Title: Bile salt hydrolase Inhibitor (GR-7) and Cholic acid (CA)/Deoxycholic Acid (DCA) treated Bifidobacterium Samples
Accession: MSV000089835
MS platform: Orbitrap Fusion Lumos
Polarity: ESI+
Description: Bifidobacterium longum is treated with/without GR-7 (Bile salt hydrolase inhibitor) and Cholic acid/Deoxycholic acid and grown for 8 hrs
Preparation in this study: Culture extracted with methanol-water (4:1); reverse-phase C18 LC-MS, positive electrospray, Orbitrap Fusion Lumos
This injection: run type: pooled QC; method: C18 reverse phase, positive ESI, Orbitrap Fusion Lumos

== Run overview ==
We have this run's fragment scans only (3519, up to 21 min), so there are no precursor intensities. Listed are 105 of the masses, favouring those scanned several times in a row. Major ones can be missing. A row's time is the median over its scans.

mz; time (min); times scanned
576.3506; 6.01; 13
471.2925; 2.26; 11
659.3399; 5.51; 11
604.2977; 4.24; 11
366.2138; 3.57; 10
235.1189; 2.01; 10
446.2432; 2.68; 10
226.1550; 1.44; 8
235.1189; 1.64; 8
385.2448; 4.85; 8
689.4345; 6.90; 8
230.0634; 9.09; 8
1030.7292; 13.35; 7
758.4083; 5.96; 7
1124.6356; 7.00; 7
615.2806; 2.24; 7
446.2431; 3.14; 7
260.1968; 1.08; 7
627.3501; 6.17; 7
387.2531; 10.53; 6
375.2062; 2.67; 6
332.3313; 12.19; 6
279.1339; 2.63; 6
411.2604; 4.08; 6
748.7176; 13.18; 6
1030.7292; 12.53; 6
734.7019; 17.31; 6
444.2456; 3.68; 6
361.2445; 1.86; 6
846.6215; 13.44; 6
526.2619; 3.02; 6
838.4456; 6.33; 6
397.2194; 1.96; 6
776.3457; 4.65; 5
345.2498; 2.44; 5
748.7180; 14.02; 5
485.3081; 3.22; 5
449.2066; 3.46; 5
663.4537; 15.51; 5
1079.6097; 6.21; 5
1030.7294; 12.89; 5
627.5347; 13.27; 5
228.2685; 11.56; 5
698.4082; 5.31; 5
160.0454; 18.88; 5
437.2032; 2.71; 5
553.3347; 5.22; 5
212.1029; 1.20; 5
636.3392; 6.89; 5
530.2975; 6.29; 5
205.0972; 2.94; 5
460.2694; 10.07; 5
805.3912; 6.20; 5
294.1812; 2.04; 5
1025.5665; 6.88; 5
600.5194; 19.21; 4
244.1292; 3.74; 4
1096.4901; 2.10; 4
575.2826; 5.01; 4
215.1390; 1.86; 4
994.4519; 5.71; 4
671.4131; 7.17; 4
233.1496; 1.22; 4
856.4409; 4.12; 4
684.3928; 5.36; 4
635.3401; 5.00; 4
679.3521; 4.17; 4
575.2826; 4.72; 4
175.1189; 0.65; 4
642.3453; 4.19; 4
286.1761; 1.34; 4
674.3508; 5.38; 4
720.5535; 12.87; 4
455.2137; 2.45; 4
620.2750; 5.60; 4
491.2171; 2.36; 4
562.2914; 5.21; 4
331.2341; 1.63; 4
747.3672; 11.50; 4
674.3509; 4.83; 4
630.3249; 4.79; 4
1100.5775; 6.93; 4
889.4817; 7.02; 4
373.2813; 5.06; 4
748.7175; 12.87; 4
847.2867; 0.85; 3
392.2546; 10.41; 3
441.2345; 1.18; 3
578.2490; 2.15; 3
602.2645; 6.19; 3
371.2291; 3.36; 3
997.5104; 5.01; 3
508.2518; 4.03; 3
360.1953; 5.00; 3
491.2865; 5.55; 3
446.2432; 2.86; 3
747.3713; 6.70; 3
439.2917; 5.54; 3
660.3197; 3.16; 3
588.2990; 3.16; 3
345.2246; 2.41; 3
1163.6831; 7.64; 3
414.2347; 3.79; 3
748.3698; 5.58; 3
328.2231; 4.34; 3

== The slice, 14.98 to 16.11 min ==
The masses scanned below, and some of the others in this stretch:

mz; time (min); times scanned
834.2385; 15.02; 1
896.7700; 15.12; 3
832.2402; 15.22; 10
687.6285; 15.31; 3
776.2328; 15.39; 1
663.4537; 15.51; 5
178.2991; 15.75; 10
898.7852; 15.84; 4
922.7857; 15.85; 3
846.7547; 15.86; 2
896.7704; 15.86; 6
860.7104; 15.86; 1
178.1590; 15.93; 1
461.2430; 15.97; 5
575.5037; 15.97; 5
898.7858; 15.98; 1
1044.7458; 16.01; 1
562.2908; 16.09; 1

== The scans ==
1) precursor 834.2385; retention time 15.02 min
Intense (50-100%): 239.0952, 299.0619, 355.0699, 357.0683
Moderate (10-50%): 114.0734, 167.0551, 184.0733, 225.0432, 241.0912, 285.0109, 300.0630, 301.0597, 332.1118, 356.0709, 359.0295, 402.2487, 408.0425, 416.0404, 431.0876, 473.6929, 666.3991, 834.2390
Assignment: Likely siloxane background ion.

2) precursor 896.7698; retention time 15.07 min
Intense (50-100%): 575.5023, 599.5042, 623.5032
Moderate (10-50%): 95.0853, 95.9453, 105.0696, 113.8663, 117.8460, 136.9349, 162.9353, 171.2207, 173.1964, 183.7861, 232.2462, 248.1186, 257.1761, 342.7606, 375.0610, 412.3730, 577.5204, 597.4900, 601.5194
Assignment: Composition C57H102NO6+; not identified further.

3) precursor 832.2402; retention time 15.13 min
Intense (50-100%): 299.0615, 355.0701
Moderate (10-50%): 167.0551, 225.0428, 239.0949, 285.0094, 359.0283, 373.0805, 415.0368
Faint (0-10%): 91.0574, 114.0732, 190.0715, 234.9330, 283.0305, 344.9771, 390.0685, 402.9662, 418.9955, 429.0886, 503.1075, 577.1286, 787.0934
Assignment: Likely siloxane background ion.

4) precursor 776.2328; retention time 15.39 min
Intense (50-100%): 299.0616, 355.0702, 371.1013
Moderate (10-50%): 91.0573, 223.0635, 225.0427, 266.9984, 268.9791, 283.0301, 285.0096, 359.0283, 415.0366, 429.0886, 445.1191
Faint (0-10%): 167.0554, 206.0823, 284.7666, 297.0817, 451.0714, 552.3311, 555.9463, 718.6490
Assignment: Likely siloxane background ion.

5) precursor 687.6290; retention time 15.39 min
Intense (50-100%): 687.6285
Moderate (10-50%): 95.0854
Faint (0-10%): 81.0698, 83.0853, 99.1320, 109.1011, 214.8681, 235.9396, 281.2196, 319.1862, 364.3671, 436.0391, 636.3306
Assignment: Best ion formula, uncertain: C45H83O4+.
Fragment ions: 81.0698 C6H9+; 83.0853 C6H11+; 95.0854 C7H11+; 109.1011 C8H13+; 687.6285 C45H83O4+ (precursor)

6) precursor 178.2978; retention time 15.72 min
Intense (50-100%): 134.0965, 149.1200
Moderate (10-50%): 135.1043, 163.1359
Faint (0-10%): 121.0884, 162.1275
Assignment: Unknown.

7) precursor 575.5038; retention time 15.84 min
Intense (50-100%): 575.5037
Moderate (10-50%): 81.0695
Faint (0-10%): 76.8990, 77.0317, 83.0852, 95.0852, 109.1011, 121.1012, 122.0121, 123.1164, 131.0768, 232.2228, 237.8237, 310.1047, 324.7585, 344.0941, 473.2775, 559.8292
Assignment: Best ion formula, uncertain: C37H67O4+.
Fragment ions: 81.0695 C6H9+; 83.0852 C6H11+; 95.0852 C7H11+; 109.1011 C8H13+; 121.1012 C9H13+; 123.1164 C9H15+; 575.5037 C37H67O4+ (precursor)

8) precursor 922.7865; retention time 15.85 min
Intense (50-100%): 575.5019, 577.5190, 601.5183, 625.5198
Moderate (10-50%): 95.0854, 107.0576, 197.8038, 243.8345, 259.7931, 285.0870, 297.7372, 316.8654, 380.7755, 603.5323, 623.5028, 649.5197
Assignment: triacylglycerol; TG 56:7; C59H100O6; [M+NH4]+.
Fragment ions: 95.0854 C7H11+; 575.5019 C37H67O4+; 577.5190 C37H69O4+; 601.5183 C39H69O4+; 623.5028 C41H67O4+; 625.5198 C41H69O4+; 649.5197 C43H69O4+

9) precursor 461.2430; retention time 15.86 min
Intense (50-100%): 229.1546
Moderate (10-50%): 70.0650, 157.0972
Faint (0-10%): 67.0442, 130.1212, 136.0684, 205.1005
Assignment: Composition C20H37N4O6S+; not identified further. Likely class: Carboxylic acids and derivatives.
Fragment ions: 70.0650 C4H8N+; 157.0972 C7H13N2O2+; 229.1546 C11H21N2O3+

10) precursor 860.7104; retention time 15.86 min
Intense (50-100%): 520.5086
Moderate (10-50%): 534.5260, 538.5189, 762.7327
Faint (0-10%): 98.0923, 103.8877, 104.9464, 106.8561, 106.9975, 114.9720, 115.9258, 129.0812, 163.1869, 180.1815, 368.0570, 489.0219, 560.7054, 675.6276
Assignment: Best ion formula, uncertain: C49H99NO8P+.
Fragment ions: 520.5086 C34H66NO2+; 538.5189 C34H68NO3+; 675.6276 C44H83O4+; 762.7327 C49H96NO4+ loss of H3PO4

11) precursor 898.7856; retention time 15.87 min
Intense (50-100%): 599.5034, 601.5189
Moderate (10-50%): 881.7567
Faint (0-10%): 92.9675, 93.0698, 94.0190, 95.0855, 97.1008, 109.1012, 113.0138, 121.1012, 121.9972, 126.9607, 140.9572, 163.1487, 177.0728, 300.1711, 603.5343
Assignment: Lipid: TG 54:5 (C57H100O6, [M+NH4]+).
Fragment ions: 93.0698 C7H9+; 95.0855 C7H11+; 109.1012 C8H13+; 599.5034 C39H67O4+; 601.5189 C39H69O4+; 603.5343 C39H71O4+; 881.7567 C57H101O6+ loss of NH3

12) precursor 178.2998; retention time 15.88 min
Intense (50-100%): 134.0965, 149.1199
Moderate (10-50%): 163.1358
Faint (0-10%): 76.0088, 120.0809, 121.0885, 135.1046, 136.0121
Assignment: Unknown.

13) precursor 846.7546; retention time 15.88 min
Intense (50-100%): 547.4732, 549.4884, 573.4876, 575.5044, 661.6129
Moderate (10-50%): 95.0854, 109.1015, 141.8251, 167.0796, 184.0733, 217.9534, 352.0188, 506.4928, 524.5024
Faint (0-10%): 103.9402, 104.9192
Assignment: Composition C53H100NO6+; not identified further. Likely class: Glycerolipids.
Fragment ions: 95.0854 C7H11+; 109.1015 C8H13+; 506.4928 C33H64NO2+; 524.5024 C33H66NO3+; 547.4732 C35H63O4+; 549.4884 C35H65O4+; 573.4876 C37H65O4+; 575.5044 C37H67O4+; 661.6129 C43H81O4+

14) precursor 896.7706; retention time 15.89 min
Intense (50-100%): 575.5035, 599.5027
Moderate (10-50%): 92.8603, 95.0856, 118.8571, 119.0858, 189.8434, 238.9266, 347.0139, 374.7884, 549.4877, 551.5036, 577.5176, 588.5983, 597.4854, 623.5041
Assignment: Level 3: TG 54:6 | C57H98O6 | [M+NH4]+.
Fragment ions: 95.0856 C7H11+; 119.0858 C9H11+; 549.4877 C35H65O4+; 551.5036 C35H67O4+; 575.5035 C37H67O4+; 577.5176 C37H69O4+; 599.5027 C39H67O4+; 623.5041 C41H67O4+

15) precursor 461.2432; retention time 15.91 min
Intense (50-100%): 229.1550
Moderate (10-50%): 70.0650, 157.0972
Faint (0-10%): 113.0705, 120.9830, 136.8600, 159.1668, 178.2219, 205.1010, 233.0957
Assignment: Composition C20H37N4O6S+; not identified further. Likely class: Carboxylic acids and derivatives.
Fragment ions: 70.0650 C4H8N+; 157.0972 C7H13N2O2+; 229.1550 C11H21N2O3+

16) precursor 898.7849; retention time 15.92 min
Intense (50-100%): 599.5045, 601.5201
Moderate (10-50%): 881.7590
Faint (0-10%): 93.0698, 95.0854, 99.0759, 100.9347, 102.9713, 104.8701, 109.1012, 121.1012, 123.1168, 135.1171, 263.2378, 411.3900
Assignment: Lipid: TG 54:5 (C57H100O6, [M+NH4]+).
Fragment ions: 95.0854 C7H11+; 599.5045 C39H67O4+; 601.5201 C39H69O4+; 881.7590 C57H101O6+ loss of NH3

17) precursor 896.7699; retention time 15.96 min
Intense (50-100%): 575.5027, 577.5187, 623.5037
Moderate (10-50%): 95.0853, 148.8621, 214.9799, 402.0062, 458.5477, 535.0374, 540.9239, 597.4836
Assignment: Ion C57H102NO6+, likely [M+NH4]+ of C57H98O6; structure open.
Fragment ions: 95.0853 C7H11+; 575.5027 C37H67O4+; 577.5187 C37H69O4+; 623.5037 C41H67O4+

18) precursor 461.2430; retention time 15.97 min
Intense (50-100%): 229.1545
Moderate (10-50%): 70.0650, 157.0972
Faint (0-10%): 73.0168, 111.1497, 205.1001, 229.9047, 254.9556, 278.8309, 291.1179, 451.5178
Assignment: Ion C20H37N4O6S+, likely [M+H]+ of C20H36N4O6S; structure open.
Fragment ions: 70.0650 C4H8N+; 157.0972 C7H13N2O2+; 229.1545 C11H21N2O3+
Chance of each structure for C20H36N4O6S [M+H]+: 0.06 CSCCC(NC(=O)C(N)C(C)O)C(=O)N1CCCC1C(=O)NC(CC(C)C)C(=O)O (in silico); 0.05 CCC(C)C(NC(=O)C1CCCN1C(=O)C(CCSC)NC(=O)C(N)C(C)O)C(=O)O (in silico); 0.89 none of these

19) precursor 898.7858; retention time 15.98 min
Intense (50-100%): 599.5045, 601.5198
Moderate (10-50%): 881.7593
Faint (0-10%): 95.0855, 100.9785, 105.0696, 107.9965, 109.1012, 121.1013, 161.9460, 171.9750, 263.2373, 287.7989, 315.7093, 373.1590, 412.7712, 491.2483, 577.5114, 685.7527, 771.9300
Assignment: [M+NH4]+ of TG 54:5, C57H100O6 (rule-based lipid annotation). Sum composition; the individual chains are not resolved.
Fragment ions: 95.0855 C7H11+; 263.2373 C18H31O+; 599.5045 C39H67O4+; 601.5198 C39H69O4+; 881.7593 C57H101O6+ loss of NH3

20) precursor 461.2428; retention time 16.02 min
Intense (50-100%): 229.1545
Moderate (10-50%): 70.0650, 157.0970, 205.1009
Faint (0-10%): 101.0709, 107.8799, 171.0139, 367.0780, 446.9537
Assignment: Ion C20H37N4O6S+, likely [M+H]+ of C20H36N4O6S; structure open.
Fragment ions: 70.0650 C4H8N+; 101.0709 C4H9N2O+; 157.0970 C7H13N2O2+; 229.1545 C11H21N2O3+
Chance of each structure for C20H36N4O6S [M+H]+: 0.06 CSCCC(NC(=O)C(N)C(C)O)C(=O)N1CCCC1C(=O)NC(CC(C)C)C(=O)O (in silico); 0.05 CCC(C)C(NC(=O)C1CCCN1C(=O)C(CCSC)NC(=O)C(N)C(C)O)C(=O)O (in silico); 0.89 none of these

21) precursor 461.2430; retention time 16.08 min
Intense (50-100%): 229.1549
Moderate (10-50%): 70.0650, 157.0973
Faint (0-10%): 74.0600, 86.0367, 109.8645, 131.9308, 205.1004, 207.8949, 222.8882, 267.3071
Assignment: Ion C20H37N4O6S+, likely [M+H]+ of C20H36N4O6S; structure open.
Fragment ions: 70.0650 C4H8N+; 157.0973 C7H13N2O2+; 229.1549 C11H21N2O3+
Chance of each structure for C20H36N4O6S [M+H]+: 0.06 CSCCC(NC(=O)C(N)C(C)O)C(=O)N1CCCC1C(=O)NC(CC(C)C)C(=O)O (in silico); 0.05 CCC(C)C(NC(=O)C1CCCN1C(=O)C(CCSC)NC(=O)C(N)C(C)O)C(=O)O (in silico); 0.89 none of these

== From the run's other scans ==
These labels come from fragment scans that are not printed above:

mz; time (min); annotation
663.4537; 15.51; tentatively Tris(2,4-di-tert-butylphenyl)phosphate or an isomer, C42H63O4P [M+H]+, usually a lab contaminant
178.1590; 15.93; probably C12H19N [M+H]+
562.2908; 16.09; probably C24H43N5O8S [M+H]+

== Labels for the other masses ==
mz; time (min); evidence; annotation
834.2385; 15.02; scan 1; probably a siloxane background ion
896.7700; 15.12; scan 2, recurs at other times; probably C57H102NO6+ (perhaps background, or a peak's tail)
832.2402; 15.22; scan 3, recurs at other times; probably a siloxane background ion (perhaps background, or a peak's tail)
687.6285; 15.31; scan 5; tentatively C45H83O4+
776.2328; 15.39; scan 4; probably a siloxane background ion
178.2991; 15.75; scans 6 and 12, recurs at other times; unknown (perhaps background, or a peak's tail)
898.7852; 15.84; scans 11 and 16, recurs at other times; TG 54:5, C57H100O6 [M+NH4]+ (perhaps background, or a peak's tail)
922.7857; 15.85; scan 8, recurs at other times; TG 56:7, C59H100O6 [M+NH4]+ (perhaps background, or a peak's tail)
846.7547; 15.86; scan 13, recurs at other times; C53H100NO6+ (perhaps background, or a peak's tail)
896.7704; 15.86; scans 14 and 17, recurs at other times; TG 54:6, C57H98O6 [M+NH4]+ (perhaps background, or a peak's tail)
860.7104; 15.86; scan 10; tentatively C49H99NO8P+
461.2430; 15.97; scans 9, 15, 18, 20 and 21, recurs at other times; probably C20H36N4O6S [M+H]+ (perhaps background, or a peak's tail)
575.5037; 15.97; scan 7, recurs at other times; tentatively C37H67O4+ (perhaps background, or a peak's tail)
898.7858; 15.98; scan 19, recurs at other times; TG 54:5, C57H100O6 [M+NH4]+ (perhaps background, or a peak's tail)
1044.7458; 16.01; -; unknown